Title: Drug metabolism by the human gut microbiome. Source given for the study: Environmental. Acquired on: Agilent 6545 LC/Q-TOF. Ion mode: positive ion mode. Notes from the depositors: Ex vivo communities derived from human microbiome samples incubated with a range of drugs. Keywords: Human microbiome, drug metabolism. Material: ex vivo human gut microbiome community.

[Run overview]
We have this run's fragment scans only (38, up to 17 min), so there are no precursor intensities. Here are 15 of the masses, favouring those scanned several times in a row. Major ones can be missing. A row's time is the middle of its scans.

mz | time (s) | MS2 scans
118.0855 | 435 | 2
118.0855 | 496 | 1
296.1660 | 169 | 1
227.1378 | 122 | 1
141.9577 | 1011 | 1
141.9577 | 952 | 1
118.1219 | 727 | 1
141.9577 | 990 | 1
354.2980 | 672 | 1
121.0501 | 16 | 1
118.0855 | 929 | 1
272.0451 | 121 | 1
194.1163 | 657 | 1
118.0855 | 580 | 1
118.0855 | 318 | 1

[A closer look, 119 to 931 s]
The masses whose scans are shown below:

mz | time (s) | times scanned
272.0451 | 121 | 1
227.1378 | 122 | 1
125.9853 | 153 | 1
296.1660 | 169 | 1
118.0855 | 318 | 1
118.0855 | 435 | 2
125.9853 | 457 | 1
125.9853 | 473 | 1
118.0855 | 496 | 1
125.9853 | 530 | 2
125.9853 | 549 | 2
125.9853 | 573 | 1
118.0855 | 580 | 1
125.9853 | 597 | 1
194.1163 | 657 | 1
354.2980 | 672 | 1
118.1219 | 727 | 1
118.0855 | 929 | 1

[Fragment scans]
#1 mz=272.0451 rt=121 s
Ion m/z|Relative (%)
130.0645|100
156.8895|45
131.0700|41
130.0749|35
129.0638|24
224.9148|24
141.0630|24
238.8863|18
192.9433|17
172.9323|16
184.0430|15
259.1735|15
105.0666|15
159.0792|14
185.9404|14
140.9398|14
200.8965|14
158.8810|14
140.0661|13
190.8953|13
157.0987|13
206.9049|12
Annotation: Fragments with one fitting formula: 130.0645 C9H8N+.

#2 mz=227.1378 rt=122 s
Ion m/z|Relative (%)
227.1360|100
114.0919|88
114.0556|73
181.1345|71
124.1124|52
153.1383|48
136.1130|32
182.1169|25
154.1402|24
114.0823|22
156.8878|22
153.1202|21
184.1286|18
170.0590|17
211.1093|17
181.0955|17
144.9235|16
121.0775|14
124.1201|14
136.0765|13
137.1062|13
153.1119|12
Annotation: Ion formula probably C11H19N2O3+.

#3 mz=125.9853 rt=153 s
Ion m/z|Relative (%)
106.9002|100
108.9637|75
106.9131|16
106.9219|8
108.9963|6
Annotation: Likely inorganic or metal-containing ion. A better scan would help confirm this.

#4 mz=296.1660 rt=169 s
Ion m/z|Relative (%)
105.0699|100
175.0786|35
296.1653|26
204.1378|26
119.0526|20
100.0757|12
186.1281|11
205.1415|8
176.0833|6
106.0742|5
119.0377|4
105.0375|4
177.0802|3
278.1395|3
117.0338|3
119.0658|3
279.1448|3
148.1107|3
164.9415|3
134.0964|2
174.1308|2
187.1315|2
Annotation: Fragments with one fitting formula: 105.0699 C8H9+. Candidate ion formulas, none certain: C16H26NO2S+, score 0.19.

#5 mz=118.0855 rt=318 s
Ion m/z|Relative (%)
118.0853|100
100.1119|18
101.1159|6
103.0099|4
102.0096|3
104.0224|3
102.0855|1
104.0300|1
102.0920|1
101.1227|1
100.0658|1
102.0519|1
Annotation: Ion formula probably C5H12NO2+.

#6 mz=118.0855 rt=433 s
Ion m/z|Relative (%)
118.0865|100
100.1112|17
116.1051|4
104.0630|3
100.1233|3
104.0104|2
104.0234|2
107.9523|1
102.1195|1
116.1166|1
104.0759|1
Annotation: Ion formula probably C5H12NO2+. A better scan would help confirm this.

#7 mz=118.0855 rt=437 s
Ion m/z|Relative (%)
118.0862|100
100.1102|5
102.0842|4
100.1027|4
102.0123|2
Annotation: Ion formula probably C5H12NO2+. A better scan would help confirm this.

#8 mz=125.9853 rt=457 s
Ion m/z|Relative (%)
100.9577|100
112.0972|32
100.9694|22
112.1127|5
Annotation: Likely inorganic or metal-containing ion.

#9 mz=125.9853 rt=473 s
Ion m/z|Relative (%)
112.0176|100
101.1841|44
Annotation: Likely inorganic or metal-containing ion. A better scan would help confirm this.

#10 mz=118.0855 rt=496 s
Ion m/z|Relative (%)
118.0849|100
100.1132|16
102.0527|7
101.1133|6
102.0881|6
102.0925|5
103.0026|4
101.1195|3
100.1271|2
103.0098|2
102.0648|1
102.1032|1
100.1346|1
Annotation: Ion formula probably C5H12NO2+.

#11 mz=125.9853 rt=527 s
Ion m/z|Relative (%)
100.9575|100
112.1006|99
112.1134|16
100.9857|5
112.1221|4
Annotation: Likely inorganic or metal-containing ion. A better scan would help confirm this.

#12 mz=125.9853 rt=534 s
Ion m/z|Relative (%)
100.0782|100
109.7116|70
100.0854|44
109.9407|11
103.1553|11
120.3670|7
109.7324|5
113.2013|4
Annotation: Likely inorganic or metal-containing ion. A better scan would help confirm this.

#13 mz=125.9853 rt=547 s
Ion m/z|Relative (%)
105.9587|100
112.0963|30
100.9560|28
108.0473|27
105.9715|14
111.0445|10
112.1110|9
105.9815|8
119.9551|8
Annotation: Likely inorganic or metal-containing ion. A better scan would help confirm this.

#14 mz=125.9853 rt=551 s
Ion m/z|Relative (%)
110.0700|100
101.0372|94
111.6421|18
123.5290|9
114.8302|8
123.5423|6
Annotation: Likely inorganic or metal-containing ion. A better scan would help confirm this.

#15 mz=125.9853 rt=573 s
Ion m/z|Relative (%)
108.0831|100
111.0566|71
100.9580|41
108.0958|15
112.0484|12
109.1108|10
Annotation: Likely inorganic or metal-containing ion. A better scan would help confirm this.

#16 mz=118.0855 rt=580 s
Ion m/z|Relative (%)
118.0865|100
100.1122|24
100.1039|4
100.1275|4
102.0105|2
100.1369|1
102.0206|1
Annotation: Ion formula probably C5H12NO2+.

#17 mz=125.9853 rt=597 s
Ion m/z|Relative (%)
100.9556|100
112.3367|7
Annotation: Likely inorganic or metal-containing ion. A better scan would help confirm this.

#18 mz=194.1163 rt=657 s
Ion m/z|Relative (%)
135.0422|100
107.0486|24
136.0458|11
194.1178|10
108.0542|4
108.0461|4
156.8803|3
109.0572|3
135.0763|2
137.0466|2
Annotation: Ion formula C11H16NO2+; adduct and structure open.
Peak formulas, by exact mass:
  107.0486 C7H7O+ (loss of C4H9NO)
  135.0422 C8H7O2+ (loss of C3H9N)
  194.1178 C11H16NO2+ (precursor)

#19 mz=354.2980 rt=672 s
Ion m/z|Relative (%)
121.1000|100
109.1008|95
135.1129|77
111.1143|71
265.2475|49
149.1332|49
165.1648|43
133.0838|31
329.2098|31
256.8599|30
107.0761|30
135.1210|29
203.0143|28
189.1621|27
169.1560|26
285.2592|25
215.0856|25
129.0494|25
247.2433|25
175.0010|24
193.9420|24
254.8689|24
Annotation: Fragments with one fitting formula: 149.1332 C11H17+, 109.1008 C8H13+.

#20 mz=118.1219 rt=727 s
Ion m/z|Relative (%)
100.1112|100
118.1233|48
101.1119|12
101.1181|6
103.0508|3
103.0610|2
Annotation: Ion C6H16NO+, likely [M+H]+ of C6H15NO; structure open.
Structure candidates for C6H15NO [M+H]+, most likely first:
  N,N-Diethylethanolamine, CCN(CC)CCO 0.34
  something else 0.66
Peak formulas, by exact mass:
  100.1112 C6H14N+ (loss of H2O)
  118.1233 C6H16NO+ (precursor)

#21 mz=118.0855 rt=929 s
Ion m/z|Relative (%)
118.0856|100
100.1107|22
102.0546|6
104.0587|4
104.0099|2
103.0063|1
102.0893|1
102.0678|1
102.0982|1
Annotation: Ion formula probably C5H12NO2+.

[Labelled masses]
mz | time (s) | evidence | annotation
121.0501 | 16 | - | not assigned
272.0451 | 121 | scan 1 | not assigned
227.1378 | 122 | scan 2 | tentatively C11H19N2O3+
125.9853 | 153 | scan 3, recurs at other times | probably an inorganic or metal-containing ion (perhaps background, or a peak's tail)
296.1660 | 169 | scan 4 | not assigned
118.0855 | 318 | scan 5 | tentatively C5H12NO2+
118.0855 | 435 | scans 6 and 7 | tentatively C5H12NO2+
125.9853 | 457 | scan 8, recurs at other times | probably an inorganic or metal-containing ion (perhaps background, or a peak's tail)
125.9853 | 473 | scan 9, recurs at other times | probably an inorganic or metal-containing ion (perhaps background, or a peak's tail)
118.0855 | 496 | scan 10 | tentatively C5H12NO2+
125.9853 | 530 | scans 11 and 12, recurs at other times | probably an inorganic or metal-containing ion (perhaps background, or a peak's tail)
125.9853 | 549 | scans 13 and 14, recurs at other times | probably an inorganic or metal-containing ion (perhaps background, or a peak's tail)
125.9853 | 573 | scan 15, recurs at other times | probably an inorganic or metal-containing ion (perhaps background, or a peak's tail)
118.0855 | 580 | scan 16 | tentatively C5H12NO2+
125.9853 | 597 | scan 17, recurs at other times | probably an inorganic or metal-containing ion (perhaps background, or a peak's tail)
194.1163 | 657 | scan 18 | C11H16NO2+
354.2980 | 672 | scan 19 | not assigned
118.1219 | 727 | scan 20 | probably C6H15NO [M+H]+
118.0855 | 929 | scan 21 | tentatively C5H12NO2+
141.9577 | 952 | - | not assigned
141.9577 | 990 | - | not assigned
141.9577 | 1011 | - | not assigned